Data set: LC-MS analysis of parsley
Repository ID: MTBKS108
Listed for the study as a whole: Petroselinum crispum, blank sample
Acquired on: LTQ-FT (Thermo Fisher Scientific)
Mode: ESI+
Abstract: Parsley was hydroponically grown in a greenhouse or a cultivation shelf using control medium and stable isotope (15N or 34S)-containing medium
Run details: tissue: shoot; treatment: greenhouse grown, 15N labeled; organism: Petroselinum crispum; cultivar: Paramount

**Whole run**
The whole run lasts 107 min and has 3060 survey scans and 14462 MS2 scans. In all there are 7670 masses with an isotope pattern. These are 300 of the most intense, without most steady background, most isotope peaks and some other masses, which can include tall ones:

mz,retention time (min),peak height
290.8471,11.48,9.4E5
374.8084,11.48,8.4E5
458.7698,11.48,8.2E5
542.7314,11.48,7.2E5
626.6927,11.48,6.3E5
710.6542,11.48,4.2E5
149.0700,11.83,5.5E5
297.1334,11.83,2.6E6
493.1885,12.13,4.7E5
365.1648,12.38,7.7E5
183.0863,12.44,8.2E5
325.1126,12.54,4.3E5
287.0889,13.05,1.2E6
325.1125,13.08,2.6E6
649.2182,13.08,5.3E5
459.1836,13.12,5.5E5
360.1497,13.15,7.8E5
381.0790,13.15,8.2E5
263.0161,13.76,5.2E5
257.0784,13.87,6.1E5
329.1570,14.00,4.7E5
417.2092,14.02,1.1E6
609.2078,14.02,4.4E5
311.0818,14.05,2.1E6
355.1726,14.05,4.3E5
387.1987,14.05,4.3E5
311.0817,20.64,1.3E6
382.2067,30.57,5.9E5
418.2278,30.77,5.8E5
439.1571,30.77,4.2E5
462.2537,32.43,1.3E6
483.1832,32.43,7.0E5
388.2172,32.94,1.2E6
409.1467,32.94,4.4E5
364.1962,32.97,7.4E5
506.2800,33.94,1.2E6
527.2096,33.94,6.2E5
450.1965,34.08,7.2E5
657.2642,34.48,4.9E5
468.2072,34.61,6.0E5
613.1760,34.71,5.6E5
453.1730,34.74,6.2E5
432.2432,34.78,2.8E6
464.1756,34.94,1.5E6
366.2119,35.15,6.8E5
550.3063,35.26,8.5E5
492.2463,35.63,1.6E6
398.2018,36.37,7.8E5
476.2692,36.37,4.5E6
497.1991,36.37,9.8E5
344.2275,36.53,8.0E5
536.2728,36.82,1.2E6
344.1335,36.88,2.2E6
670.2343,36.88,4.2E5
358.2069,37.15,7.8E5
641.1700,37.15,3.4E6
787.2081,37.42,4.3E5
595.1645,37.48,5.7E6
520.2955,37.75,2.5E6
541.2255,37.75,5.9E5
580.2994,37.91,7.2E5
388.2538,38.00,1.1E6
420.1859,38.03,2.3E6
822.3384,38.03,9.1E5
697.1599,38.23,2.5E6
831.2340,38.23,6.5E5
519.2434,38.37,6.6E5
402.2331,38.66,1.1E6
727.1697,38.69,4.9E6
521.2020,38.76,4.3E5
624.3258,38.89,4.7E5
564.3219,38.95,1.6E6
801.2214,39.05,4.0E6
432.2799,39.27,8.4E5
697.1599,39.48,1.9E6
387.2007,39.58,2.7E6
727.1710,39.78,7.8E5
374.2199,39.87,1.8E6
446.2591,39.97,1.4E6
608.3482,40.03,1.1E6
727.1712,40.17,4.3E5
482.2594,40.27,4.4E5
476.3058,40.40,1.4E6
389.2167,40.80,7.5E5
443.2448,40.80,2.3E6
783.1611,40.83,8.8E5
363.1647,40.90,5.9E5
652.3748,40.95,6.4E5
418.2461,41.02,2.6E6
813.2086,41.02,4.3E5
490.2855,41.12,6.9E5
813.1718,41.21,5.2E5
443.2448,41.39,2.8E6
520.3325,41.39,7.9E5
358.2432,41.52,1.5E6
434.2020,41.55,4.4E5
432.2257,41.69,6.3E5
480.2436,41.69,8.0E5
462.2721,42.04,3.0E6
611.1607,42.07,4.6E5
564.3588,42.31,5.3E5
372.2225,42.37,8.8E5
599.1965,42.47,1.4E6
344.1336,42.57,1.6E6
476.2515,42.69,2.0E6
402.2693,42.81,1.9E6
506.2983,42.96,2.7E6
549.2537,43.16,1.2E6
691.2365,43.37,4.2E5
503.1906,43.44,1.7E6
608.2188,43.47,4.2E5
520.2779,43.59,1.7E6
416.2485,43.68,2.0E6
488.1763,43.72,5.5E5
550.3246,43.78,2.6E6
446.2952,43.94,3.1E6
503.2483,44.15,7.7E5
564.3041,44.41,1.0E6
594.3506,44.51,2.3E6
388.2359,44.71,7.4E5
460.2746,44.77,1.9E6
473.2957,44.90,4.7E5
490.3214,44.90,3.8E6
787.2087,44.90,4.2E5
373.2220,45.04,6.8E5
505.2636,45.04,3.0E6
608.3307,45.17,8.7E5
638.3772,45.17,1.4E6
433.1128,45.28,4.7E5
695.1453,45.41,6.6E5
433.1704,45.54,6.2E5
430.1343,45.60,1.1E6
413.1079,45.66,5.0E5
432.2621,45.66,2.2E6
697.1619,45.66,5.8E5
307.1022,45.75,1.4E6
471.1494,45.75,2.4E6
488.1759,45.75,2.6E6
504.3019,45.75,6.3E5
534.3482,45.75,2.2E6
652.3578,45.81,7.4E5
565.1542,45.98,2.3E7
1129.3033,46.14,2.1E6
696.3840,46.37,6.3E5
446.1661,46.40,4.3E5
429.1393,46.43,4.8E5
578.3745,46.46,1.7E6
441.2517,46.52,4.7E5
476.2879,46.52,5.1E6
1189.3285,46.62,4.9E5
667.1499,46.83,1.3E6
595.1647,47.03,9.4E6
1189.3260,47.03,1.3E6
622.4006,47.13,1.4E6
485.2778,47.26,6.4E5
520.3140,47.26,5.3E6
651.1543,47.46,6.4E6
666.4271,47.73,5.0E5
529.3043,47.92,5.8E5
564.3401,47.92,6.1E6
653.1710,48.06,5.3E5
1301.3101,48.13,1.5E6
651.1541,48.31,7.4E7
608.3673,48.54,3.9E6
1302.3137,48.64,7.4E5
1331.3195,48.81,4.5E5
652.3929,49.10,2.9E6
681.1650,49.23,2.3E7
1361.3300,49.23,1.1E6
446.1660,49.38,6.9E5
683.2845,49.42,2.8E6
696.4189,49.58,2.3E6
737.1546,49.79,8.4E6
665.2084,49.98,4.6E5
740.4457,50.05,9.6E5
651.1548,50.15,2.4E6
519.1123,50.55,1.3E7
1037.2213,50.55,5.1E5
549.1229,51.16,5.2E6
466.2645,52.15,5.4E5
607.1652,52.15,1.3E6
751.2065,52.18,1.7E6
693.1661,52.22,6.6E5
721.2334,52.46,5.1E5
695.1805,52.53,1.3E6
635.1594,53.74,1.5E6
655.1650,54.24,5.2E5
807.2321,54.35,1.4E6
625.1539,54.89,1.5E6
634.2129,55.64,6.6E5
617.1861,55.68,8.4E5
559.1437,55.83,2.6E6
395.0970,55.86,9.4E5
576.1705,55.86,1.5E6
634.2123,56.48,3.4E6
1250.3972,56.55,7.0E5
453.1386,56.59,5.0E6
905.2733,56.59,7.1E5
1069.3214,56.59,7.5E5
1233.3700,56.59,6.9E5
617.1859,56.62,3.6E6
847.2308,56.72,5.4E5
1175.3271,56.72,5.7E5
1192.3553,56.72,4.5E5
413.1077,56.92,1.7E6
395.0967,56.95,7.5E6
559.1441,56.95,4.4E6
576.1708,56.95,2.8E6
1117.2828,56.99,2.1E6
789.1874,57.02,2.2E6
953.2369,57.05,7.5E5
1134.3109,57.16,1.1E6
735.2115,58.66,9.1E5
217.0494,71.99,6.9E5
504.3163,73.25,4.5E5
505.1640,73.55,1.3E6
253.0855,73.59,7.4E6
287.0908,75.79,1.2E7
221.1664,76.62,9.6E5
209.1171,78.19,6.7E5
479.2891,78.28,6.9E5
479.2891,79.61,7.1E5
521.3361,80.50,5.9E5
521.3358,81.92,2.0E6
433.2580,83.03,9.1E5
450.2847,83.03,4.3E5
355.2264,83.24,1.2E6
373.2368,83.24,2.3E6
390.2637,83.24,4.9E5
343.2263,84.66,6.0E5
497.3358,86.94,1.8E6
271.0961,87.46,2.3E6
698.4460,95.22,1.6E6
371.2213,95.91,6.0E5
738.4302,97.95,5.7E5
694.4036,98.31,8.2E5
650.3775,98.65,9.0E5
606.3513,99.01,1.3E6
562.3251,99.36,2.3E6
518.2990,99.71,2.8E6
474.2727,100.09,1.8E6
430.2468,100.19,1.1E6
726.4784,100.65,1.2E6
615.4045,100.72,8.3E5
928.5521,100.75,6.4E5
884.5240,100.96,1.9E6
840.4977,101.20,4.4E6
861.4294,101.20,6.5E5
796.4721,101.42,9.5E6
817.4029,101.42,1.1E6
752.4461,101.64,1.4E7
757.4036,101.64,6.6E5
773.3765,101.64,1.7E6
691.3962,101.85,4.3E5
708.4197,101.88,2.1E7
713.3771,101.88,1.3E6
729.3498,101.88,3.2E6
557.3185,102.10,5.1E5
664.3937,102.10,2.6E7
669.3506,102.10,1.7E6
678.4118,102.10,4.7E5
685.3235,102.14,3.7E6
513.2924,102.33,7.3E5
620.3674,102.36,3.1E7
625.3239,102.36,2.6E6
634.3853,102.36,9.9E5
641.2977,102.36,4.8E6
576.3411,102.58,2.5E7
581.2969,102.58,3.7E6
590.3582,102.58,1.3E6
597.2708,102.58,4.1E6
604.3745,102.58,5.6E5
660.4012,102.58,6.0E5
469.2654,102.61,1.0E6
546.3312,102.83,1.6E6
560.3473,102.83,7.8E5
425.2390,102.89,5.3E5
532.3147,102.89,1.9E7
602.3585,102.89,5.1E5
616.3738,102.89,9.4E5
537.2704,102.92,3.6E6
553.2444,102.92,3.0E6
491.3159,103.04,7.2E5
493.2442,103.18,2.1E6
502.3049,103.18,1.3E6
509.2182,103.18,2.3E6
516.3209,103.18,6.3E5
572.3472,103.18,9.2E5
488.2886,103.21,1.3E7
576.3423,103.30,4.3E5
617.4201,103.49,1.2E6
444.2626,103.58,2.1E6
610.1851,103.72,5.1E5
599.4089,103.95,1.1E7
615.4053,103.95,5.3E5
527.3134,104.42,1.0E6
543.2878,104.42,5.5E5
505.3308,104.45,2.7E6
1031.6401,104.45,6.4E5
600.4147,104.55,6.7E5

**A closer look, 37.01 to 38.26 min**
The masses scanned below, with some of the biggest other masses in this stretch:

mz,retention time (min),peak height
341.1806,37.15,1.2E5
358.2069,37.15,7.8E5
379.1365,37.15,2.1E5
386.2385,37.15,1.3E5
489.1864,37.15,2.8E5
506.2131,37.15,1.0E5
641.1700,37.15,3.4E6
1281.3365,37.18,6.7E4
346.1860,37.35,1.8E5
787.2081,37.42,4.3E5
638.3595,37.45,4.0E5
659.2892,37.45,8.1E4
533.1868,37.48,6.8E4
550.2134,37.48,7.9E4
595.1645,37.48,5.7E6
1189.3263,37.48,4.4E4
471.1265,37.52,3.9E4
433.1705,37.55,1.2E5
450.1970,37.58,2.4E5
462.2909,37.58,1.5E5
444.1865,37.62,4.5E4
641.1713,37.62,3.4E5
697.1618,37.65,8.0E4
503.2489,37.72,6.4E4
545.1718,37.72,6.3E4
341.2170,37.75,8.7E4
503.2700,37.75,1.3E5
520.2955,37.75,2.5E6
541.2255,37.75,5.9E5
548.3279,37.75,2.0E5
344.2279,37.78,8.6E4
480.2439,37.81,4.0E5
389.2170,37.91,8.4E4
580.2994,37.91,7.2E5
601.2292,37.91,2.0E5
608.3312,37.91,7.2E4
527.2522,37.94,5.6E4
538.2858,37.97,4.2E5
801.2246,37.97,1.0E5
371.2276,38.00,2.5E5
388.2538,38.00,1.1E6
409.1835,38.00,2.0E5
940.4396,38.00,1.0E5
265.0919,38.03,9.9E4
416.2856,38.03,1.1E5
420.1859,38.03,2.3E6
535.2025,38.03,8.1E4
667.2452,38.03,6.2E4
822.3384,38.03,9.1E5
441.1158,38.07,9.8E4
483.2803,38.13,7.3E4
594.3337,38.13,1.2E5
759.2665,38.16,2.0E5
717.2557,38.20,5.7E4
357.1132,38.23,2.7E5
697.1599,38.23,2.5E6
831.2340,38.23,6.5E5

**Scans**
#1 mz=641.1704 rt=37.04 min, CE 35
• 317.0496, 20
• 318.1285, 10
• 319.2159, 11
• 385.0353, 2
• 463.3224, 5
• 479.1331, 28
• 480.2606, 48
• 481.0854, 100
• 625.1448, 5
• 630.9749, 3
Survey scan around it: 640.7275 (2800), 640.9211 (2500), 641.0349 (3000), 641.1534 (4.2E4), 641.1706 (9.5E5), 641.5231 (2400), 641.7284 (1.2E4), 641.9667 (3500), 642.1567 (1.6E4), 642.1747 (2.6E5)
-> Ion formula probably C28H33O17+. This scan alone may not settle the call.

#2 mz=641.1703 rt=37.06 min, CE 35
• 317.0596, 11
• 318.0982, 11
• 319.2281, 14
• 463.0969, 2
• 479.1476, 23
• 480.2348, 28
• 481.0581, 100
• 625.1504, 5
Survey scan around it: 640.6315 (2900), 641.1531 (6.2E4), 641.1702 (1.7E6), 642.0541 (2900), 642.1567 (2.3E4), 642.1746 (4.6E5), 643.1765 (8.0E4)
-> Ion formula probably C28H33O17+. This scan alone may not settle the call.

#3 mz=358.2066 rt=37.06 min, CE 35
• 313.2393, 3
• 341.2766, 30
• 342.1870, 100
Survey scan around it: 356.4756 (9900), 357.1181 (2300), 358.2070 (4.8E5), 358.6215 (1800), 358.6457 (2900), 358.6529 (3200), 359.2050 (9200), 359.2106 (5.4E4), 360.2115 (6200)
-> Ranked ion formulas (unconfirmed): C14H32NO9+, score 0.20.

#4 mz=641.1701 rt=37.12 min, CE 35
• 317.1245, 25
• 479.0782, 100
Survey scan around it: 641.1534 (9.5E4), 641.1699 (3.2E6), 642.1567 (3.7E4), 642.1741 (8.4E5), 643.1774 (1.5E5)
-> Ion formula probably C28H33O17+. This scan alone may not settle the call.

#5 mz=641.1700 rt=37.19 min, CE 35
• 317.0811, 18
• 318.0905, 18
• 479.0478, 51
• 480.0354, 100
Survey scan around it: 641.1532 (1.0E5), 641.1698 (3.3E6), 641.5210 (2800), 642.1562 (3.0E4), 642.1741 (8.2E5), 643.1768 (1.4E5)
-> Ion formula probably C28H33O17+. This scan alone may not settle the call.

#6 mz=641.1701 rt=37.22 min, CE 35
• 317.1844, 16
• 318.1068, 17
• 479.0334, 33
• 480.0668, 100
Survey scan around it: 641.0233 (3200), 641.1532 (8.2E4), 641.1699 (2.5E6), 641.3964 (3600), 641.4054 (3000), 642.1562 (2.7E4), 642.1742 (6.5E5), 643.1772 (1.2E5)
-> Ion formula probably C28H33O17+. This scan alone may not settle the call. Much of the strong signal is not assigned to this ion.

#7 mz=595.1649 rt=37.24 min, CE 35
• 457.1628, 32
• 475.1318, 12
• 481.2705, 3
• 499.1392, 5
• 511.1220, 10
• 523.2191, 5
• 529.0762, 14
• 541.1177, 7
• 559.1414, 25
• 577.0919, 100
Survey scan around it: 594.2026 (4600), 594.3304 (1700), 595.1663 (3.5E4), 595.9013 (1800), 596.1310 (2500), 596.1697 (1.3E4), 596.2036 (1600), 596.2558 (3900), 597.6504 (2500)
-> Ion formula probably C27H31O15+. This scan alone may not settle the call. Much of the strong signal is not assigned to this ion.

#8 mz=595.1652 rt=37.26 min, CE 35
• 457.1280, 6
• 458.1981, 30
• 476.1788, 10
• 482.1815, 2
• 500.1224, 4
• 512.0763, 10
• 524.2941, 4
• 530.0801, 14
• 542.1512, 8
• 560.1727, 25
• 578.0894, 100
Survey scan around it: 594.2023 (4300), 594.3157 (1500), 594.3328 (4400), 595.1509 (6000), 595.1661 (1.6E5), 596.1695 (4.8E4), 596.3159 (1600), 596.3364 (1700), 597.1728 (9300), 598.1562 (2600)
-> Ion formula probably C27H31O15+. This scan alone may not settle the call. Much of the strong signal is not assigned to this ion.

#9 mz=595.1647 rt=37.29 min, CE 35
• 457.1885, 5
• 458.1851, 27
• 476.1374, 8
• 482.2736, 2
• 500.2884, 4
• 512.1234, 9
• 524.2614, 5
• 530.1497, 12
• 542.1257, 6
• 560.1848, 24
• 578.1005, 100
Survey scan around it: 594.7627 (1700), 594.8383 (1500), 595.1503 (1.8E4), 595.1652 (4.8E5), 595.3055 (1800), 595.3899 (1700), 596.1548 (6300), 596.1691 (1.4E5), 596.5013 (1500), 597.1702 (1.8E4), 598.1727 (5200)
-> Ion formula probably C27H31O15+. This scan alone may not settle the call. Much of the strong signal is not assigned to this ion.

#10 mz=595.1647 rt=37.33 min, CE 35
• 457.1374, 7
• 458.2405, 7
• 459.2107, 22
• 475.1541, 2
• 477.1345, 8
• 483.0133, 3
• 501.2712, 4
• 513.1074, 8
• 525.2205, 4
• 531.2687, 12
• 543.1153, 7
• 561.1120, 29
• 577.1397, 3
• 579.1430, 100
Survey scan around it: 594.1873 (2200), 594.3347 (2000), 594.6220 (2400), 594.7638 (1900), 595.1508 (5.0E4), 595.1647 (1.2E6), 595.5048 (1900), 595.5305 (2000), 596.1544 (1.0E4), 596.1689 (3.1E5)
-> Ion formula probably C27H31O15+. This scan alone may not settle the call. Much of the strong signal is not assigned to this ion.

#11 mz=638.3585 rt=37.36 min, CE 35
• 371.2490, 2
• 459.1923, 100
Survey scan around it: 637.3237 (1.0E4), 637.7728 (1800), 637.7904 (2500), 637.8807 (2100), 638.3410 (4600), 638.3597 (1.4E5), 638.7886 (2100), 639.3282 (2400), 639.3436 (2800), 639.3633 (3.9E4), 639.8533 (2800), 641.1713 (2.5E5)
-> Ranked ion formulas (unconfirmed): C39H48N3O5+, score 0.15.

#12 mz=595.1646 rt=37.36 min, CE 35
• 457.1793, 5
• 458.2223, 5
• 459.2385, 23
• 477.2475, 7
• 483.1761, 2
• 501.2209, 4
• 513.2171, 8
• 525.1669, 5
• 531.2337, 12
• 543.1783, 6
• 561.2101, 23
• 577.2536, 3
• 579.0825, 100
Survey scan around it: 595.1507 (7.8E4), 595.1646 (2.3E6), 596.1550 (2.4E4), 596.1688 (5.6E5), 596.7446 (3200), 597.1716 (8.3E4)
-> Ion formula probably C27H31O15+. This scan alone may not settle the call. Much of the strong signal is not assigned to this ion.

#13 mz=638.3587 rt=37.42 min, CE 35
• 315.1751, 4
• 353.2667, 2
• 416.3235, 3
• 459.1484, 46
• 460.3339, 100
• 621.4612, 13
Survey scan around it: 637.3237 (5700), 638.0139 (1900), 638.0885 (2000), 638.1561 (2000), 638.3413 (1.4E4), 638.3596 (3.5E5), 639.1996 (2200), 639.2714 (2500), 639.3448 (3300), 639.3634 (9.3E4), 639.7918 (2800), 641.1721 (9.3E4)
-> Ranked ion formulas (unconfirmed): C39H48N3O5+, score 0.12.

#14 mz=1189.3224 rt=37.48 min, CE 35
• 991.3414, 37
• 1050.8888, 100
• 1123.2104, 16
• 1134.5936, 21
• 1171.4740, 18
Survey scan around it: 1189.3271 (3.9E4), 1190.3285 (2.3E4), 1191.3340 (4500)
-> Ion formula probably C54H61O30+. Much of the strong signal is not assigned to this ion.

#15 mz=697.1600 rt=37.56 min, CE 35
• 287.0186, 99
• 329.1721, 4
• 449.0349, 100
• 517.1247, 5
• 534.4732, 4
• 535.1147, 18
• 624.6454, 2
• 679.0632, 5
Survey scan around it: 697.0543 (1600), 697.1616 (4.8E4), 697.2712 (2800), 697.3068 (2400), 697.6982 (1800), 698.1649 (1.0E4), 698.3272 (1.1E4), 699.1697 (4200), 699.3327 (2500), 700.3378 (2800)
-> Ion formula probably C30H33O19+. This scan alone may not settle the call. (p = 0.75).
Peaks: 449.0349 = C19H13O13+

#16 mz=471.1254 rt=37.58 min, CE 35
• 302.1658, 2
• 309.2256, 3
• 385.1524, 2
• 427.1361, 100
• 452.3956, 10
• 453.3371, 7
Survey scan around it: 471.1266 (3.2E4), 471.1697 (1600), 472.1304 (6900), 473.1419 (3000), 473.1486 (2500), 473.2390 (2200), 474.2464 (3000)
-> Ion formula probably C22H24NaO10+. (p = 0.51).
Peaks: 427.1361 = C21H24NaO8+ (CO2 lost)

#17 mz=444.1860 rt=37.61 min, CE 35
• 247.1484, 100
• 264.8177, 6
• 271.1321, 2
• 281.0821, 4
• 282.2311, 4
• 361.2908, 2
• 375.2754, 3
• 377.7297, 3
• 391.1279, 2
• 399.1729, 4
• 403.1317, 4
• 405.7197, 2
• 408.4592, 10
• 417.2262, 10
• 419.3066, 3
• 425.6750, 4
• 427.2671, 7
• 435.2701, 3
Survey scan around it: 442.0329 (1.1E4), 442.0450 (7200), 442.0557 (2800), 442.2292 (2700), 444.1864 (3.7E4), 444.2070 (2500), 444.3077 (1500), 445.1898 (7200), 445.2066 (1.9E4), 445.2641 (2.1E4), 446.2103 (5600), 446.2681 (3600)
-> Ranked ion formulas (unconfirmed): C20H30NO10+, score 0.24.

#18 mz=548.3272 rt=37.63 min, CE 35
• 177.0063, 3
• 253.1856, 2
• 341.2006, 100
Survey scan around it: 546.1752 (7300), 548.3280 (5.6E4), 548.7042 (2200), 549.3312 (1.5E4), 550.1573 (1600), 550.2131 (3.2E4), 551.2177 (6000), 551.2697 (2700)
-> Ion formula probably C27H52NO6P2+. (p = 0.64).
Peaks: 341.2006 = C15H35O4P2+

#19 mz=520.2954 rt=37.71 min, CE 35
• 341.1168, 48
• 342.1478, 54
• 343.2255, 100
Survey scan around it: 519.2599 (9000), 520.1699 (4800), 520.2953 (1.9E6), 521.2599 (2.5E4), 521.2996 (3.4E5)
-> Ranked ion formulas (unconfirmed): C34H38N3O2+, score 0.49.

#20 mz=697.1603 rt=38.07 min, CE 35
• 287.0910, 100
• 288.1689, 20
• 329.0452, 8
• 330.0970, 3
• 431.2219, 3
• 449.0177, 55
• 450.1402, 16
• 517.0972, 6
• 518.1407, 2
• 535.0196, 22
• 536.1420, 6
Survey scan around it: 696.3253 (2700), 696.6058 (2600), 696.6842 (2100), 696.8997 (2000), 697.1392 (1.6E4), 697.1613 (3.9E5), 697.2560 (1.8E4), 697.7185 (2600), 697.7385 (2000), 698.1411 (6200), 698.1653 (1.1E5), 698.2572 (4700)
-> Ranked ion formulas (unconfirmed): C24H34N4O18P+, score 0.22.

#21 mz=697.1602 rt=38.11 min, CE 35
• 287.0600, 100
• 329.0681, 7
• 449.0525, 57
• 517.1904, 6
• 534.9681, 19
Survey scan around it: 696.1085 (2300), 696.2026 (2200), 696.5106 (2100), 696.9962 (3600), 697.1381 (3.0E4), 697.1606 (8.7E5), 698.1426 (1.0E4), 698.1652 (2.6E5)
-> Ranked ion formulas (unconfirmed): C24H34N4O18P+, score 0.18.

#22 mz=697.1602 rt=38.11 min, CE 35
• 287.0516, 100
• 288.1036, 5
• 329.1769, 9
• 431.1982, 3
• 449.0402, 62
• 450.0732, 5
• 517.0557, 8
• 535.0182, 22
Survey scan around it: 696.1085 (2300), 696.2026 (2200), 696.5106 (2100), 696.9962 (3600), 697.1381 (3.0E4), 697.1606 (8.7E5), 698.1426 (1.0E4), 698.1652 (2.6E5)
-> Ranked ion formulas (unconfirmed): C24H34N4O18P+, score 0.25.

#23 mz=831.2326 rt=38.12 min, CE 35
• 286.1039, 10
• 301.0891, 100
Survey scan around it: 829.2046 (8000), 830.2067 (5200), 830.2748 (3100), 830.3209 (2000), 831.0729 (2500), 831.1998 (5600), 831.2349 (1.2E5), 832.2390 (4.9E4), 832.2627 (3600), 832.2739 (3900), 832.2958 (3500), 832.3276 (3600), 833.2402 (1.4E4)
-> Ion formula probably C39H43O20+. This scan alone may not settle the call.

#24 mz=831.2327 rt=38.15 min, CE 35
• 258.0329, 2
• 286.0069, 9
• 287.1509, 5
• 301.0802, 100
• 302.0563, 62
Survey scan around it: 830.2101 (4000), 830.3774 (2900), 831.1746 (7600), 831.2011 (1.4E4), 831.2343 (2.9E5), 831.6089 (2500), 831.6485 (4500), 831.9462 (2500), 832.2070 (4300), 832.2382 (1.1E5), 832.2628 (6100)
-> Ion formula probably C39H43O20+. This scan alone may not settle the call. Much of the strong signal is not assigned to this ion.

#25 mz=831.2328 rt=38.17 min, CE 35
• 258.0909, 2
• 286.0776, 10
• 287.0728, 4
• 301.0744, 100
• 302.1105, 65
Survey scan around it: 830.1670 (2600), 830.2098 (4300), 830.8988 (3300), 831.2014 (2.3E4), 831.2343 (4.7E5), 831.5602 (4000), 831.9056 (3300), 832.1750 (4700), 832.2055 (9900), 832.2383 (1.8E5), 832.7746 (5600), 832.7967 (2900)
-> Ion formula probably C39H43O20+. This scan alone may not settle the call.

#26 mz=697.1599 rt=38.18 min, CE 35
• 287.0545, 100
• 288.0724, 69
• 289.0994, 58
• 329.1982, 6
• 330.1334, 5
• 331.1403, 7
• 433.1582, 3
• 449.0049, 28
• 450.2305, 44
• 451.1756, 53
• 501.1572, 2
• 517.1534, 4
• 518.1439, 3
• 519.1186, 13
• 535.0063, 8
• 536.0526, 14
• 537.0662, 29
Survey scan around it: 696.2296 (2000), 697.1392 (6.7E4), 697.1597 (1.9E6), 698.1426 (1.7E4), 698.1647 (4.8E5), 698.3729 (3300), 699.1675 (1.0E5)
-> Ranked ion formulas (unconfirmed): C24H34N4O18P+, score 0.12.

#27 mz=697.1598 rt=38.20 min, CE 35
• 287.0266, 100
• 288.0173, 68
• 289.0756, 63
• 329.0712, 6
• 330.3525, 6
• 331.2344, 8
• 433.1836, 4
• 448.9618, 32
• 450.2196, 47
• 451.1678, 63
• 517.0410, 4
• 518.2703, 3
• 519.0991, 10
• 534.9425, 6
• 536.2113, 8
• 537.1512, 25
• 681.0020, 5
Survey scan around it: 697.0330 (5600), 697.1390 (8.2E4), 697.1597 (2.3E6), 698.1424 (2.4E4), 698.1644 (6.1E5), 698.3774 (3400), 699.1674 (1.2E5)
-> Ranked ion formulas (unconfirmed): C22H39N2O19P2+, score 0.09.

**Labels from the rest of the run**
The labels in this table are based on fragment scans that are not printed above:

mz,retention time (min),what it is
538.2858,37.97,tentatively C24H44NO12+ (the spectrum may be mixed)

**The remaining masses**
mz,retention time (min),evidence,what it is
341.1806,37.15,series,"likely an ethoxylated polymer, in a series with steps of C2H4O"
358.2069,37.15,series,"likely an ethoxylated polymer, in a series with steps of C2H4O"
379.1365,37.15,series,"likely an ethoxylated polymer, in a series with steps of C2H4O"
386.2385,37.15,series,"likely an ethoxylated polymer, in a series with steps of C2H4O"
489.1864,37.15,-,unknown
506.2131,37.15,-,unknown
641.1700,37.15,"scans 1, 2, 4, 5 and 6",tentatively C28H33O17+
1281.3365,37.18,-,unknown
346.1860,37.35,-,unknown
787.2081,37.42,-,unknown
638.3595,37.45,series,"likely an ethoxylated polymer, in a series with steps of C2H4O"
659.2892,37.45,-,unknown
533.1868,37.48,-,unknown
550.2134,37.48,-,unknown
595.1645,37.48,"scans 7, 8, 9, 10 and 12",tentatively C27H31O15+ (the spectrum may be mixed)
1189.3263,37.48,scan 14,tentatively C54H61O30+ (the spectrum may be mixed)
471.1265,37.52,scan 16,tentatively C22H24NaO10+
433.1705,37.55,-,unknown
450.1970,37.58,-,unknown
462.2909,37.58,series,"likely an ethoxylated polymer, in a series with steps of C2H4O"
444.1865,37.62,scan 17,unknown
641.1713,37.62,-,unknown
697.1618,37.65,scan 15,tentatively C30H33O19+
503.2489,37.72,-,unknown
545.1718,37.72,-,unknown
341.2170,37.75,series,"likely an ethoxylated polymer, in a series with steps of C2H4O"
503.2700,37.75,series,"likely an ethoxylated polymer, in a series with steps of C2H4O"
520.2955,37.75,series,"likely an ethoxylated polymer, in a series with steps of C2H4O"
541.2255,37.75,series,"likely an ethoxylated polymer, in a series with steps of C2H4O"
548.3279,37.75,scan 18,"tentatively C27H52NO6P2+, in a PEG-type series, so probably a contaminant"
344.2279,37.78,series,"likely an ethoxylated polymer, in a series with steps of C2H4O"
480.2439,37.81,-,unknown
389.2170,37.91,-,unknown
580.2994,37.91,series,"likely an ethoxylated polymer, in a series with steps of C2H4O"
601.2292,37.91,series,"likely an ethoxylated polymer, in a series with steps of C2H4O"
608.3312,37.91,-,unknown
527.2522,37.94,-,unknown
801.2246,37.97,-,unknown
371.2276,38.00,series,"likely an ethoxylated polymer, in a series with steps of C2H4O"
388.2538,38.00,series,"likely an ethoxylated polymer, in a series with steps of C2H4O"
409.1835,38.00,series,"likely an ethoxylated polymer, in a series with steps of C2H4O"
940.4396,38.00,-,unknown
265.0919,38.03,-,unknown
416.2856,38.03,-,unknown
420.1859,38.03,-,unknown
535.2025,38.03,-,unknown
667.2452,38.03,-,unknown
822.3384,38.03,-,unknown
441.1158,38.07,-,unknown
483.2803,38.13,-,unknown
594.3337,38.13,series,"likely an ethoxylated polymer, in a series with steps of C2H4O"
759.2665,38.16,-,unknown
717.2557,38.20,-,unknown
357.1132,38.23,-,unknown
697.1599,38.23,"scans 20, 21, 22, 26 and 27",unknown
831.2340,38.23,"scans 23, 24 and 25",tentatively C39H43O20+